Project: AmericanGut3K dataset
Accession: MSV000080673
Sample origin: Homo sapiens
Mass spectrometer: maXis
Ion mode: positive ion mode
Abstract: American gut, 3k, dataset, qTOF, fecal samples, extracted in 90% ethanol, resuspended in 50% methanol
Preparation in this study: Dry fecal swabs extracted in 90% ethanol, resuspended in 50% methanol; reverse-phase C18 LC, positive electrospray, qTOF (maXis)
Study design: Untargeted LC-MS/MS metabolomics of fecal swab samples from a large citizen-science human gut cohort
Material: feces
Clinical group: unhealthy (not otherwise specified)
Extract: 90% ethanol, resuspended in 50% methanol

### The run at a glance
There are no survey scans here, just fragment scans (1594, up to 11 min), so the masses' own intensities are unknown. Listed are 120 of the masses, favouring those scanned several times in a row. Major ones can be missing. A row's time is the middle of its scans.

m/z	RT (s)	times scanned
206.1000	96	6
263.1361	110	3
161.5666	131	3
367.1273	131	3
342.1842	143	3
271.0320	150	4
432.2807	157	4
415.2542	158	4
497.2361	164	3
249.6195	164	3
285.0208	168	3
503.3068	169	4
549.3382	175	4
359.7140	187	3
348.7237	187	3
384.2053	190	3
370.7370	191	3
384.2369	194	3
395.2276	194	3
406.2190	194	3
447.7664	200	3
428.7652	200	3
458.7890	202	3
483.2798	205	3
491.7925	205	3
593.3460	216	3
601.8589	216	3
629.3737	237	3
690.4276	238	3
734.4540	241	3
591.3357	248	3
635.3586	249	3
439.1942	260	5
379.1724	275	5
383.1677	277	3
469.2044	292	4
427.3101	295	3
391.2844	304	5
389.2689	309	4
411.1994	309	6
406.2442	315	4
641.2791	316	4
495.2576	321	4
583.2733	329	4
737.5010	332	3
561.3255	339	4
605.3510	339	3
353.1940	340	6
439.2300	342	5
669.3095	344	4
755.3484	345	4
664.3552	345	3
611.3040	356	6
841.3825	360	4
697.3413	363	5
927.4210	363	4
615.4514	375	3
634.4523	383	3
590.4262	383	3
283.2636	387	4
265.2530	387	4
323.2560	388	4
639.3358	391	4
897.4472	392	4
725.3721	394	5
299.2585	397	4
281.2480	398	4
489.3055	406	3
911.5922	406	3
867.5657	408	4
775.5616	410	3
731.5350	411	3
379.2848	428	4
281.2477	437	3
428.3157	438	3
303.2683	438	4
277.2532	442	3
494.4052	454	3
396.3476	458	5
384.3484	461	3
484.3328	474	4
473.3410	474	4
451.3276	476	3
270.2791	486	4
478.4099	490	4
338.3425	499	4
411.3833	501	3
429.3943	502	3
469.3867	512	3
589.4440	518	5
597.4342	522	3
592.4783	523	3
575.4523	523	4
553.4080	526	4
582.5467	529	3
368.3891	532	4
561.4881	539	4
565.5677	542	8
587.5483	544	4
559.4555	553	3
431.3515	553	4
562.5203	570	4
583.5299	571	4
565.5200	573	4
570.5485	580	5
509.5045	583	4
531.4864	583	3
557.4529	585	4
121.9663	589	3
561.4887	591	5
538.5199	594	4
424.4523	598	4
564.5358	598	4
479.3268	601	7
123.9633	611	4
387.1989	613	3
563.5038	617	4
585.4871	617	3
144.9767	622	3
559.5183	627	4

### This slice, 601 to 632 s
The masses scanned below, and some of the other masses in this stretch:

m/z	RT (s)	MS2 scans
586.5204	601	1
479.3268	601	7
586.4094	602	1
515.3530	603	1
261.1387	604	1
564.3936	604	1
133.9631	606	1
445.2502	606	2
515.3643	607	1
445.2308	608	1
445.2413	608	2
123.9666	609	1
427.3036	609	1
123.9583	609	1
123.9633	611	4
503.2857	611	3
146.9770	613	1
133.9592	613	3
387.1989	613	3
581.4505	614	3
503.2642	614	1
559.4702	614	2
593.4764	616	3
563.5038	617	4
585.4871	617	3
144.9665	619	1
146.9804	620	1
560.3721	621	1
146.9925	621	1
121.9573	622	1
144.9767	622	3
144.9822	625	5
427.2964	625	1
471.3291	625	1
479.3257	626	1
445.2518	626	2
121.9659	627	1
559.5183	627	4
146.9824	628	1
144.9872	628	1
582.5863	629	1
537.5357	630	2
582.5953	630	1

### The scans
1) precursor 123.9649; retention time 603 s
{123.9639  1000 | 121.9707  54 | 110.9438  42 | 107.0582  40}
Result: Reads as inorganic or metal-containing ion. (p = 0.80)

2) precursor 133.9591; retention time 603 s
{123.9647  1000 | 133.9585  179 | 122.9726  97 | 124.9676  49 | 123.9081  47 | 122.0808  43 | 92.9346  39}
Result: Reads as inorganic or metal-containing ion. (p = 0.80)

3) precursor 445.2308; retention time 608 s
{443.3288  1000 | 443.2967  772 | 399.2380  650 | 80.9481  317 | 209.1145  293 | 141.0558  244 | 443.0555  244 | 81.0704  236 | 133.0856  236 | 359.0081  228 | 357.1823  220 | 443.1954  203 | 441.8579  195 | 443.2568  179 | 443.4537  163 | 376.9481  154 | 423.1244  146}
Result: Low-mass fragments fit 141.0558 C7H9O3+, 81.0704 C6H9+.

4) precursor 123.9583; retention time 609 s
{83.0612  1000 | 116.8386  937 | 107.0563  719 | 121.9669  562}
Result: Reads as inorganic or metal-containing ion. A better scan would help confirm this. (p = 0.59)

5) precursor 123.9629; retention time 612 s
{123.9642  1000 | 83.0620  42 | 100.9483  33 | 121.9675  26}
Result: Reads as inorganic or metal-containing ion. (p = 0.80)

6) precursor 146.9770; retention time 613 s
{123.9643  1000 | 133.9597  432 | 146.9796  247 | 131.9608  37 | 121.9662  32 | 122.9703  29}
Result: Reads as inorganic or metal-containing ion. (p = 0.80)

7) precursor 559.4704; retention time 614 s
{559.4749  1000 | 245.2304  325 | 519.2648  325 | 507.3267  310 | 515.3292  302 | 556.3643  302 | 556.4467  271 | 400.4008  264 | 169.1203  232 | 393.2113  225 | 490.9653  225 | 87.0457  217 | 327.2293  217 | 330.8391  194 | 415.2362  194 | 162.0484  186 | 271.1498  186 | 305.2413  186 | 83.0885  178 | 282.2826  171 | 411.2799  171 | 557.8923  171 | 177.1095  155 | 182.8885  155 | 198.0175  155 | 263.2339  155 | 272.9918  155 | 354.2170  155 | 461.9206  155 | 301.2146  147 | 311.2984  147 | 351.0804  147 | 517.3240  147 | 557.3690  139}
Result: Ion formula probably C34H64NaO4+. Another ion of the same compound would help confirm this.

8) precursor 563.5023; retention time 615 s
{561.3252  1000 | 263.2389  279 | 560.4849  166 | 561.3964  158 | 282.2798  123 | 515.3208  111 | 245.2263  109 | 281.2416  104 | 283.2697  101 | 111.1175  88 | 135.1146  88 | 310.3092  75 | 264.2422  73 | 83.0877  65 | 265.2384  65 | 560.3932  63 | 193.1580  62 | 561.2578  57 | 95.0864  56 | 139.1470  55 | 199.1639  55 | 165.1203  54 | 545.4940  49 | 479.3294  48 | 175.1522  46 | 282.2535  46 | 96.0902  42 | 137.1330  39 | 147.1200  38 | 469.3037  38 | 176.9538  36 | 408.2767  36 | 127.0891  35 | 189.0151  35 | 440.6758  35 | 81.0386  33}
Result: Ion formula probably C36H67O4+. Much of the strong signal is not assigned to this ion.

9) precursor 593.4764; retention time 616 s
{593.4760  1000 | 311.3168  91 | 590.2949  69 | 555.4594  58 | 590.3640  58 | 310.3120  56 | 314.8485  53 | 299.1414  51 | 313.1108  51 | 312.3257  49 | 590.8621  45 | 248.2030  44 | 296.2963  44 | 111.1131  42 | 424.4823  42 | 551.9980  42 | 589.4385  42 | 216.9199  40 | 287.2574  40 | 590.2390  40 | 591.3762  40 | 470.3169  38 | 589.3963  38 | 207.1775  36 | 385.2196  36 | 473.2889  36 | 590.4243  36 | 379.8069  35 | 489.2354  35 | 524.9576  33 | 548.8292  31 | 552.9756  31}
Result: Ion formula probably C36H65O6+. A better scan would help confirm this.

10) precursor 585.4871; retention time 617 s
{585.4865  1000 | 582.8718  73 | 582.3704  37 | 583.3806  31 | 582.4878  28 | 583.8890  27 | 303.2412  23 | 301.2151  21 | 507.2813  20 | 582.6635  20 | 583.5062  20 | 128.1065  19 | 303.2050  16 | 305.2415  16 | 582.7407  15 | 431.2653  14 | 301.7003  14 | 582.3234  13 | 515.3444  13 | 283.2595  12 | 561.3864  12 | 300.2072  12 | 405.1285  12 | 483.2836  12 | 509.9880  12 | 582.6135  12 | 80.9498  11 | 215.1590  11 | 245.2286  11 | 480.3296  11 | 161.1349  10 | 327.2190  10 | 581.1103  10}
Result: Ion formula C36H66NaO4+; adduct and structure open. Another ion of the same compound would help confirm this.

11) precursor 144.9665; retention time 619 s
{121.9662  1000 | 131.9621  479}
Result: Reads as inorganic or metal-containing ion. (p = 0.80)

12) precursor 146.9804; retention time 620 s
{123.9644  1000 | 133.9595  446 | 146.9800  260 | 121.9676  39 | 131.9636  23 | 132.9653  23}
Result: Reads as inorganic or metal-containing ion. (p = 0.80)

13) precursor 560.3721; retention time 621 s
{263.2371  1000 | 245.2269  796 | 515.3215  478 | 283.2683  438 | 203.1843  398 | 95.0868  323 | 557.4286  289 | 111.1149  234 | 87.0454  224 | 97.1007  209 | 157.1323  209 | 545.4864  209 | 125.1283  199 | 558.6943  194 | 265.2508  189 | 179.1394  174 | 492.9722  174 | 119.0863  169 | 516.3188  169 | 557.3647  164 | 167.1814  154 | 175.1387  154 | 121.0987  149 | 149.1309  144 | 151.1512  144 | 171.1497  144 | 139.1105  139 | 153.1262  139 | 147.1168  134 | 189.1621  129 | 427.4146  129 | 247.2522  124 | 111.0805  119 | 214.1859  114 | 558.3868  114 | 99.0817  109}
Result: Ion formula probably C27H56NNaO7P+. The call may need more than this one scan.

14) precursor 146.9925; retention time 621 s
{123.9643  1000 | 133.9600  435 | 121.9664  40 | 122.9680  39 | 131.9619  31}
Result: Reads as inorganic or metal-containing ion. (p = 0.80)

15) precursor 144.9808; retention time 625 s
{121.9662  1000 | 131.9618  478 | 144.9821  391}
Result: Reads as inorganic or metal-containing ion. (p = 0.80)

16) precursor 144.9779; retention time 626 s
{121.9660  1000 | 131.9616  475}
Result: Reads as inorganic or metal-containing ion. (p = 0.80)

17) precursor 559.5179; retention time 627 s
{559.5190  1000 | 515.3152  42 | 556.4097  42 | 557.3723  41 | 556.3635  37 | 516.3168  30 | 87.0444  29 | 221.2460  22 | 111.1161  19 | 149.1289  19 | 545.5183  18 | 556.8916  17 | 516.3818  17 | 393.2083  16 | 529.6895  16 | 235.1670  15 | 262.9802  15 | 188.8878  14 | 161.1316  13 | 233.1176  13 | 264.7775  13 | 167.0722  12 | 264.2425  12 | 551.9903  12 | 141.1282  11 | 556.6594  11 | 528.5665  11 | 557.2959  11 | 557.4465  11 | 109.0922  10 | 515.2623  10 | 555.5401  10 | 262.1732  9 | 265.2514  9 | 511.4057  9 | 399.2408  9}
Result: Ion formula probably C34H68N2NaO2+. Another ion of the same compound would help confirm this.

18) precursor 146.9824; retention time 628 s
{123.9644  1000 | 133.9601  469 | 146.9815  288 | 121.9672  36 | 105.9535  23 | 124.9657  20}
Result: Reads as inorganic or metal-containing ion. (p = 0.80)

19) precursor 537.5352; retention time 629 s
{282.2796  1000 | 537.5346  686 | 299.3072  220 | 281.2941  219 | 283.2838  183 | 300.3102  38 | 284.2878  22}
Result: [M+H]+ of C34H68N2O2; a weak lead is N-[2-(hexadecanoylamino)ethyl]hexadecanamide, CCCCCCCCCCCCCCCC(=O)NCCNC(=O)CCCCCCCCCCCCCCC or something close to it. (p = 0.68). Likely class: Fatty Acyls.
Peak assignments: 281.2941 C18H37N2+; 282.2796 C18H36NO+; 299.3072 C18H39N2O+; 537.5346 C34H69N2O2+ precursor

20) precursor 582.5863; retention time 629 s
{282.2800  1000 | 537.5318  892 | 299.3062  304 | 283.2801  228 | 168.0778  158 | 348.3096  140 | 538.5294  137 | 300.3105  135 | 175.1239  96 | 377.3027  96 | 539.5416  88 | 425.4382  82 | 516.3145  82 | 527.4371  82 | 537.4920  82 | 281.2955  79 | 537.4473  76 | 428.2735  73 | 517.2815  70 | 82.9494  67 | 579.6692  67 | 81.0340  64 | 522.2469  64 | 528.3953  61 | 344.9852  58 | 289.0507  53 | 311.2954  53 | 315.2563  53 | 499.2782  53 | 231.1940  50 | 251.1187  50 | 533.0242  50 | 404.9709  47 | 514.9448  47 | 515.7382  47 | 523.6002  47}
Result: Losses from the precursor: C2H7N to 537.5318. Low-mass fragments fit 81.0340 C5H5O+.

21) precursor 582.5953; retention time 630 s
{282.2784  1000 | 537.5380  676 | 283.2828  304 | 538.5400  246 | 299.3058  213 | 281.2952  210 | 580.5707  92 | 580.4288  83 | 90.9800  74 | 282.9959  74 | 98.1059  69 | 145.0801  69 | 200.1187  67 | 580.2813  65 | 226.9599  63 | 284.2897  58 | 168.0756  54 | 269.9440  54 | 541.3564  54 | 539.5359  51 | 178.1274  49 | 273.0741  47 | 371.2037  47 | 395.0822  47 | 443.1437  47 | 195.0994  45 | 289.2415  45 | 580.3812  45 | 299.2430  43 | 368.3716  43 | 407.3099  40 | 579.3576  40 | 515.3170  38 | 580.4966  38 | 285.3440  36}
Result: Ion formula probably C36H76N3O2+. A better scan would help confirm this. (p = 0.68).
Peak assignments: 281.2952 C18H37N2+; 282.2784 C18H36NO+; 299.3058 C18H39N2O+; 537.5380 C34H69N2O2+ loss of C2H7N
Possible structures for C36H72N2O2 [M+NH4]+ (probability): N-[2-(hexadecanoylamino)ethyl]octadecanamide, CCCCCCCCCCCCCCCCCC(=O)NCCNC(=O)CCCCCCCCCCCCCCC, p=0.30; none of these, p=0.70

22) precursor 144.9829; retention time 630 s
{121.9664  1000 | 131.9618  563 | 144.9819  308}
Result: Reads as inorganic or metal-containing ion. (p = 0.80)

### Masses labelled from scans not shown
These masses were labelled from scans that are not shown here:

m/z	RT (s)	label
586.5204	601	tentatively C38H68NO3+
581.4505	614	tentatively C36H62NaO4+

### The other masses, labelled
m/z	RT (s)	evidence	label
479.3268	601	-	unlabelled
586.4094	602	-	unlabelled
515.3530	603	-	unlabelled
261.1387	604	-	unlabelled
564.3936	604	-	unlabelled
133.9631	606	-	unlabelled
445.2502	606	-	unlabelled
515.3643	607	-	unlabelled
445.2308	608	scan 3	unlabelled
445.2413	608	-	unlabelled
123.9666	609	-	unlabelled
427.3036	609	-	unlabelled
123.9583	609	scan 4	probably an inorganic or metal-containing ion
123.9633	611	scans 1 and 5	probably an inorganic or metal-containing ion
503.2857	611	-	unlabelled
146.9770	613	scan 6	probably an inorganic or metal-containing ion
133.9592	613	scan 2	probably an inorganic or metal-containing ion
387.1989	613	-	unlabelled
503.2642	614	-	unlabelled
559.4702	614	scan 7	tentatively C34H64NaO4+
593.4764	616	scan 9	tentatively C36H65O6+
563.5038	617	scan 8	tentatively C36H67O4+ (the spectrum may be mixed)
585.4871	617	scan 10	probably C36H66NaO4+
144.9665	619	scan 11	probably an inorganic or metal-containing ion
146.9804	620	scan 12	probably an inorganic or metal-containing ion
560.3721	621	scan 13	tentatively C27H56NNaO7P+
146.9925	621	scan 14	probably an inorganic or metal-containing ion
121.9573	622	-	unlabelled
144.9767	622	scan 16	probably an inorganic or metal-containing ion
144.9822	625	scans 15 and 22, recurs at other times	probably an inorganic or metal-containing ion (perhaps background, or a peak's tail)
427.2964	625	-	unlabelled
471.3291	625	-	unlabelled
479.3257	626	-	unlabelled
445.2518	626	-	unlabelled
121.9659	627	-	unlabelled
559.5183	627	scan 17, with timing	probably [M+Na]+ of the molecule that gives 537.5357 (tentatively N-[2-(hexadecanoylamino)ethyl]hexadecanamide or an isomer), usually a lab contaminant
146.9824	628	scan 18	probably an inorganic or metal-containing ion
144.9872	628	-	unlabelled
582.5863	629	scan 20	unlabelled
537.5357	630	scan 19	tentatively N-[2-(hexadecanoylamino)ethyl]hexadecanamide or an isomer, C34H68N2O2 [M+H]+, usually a lab contaminant
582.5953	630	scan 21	tentatively C36H76N3O2+

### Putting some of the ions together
- At 630 s, 2 masses probably come from one molecule, tentatively N-[2-(hexadecanoylamino)ethyl]hexadecanamide or an isomer (C34H68N2O2), usually a lab contaminant: 537.5357 [M+H]+ and 559.5183 [M+Na]+.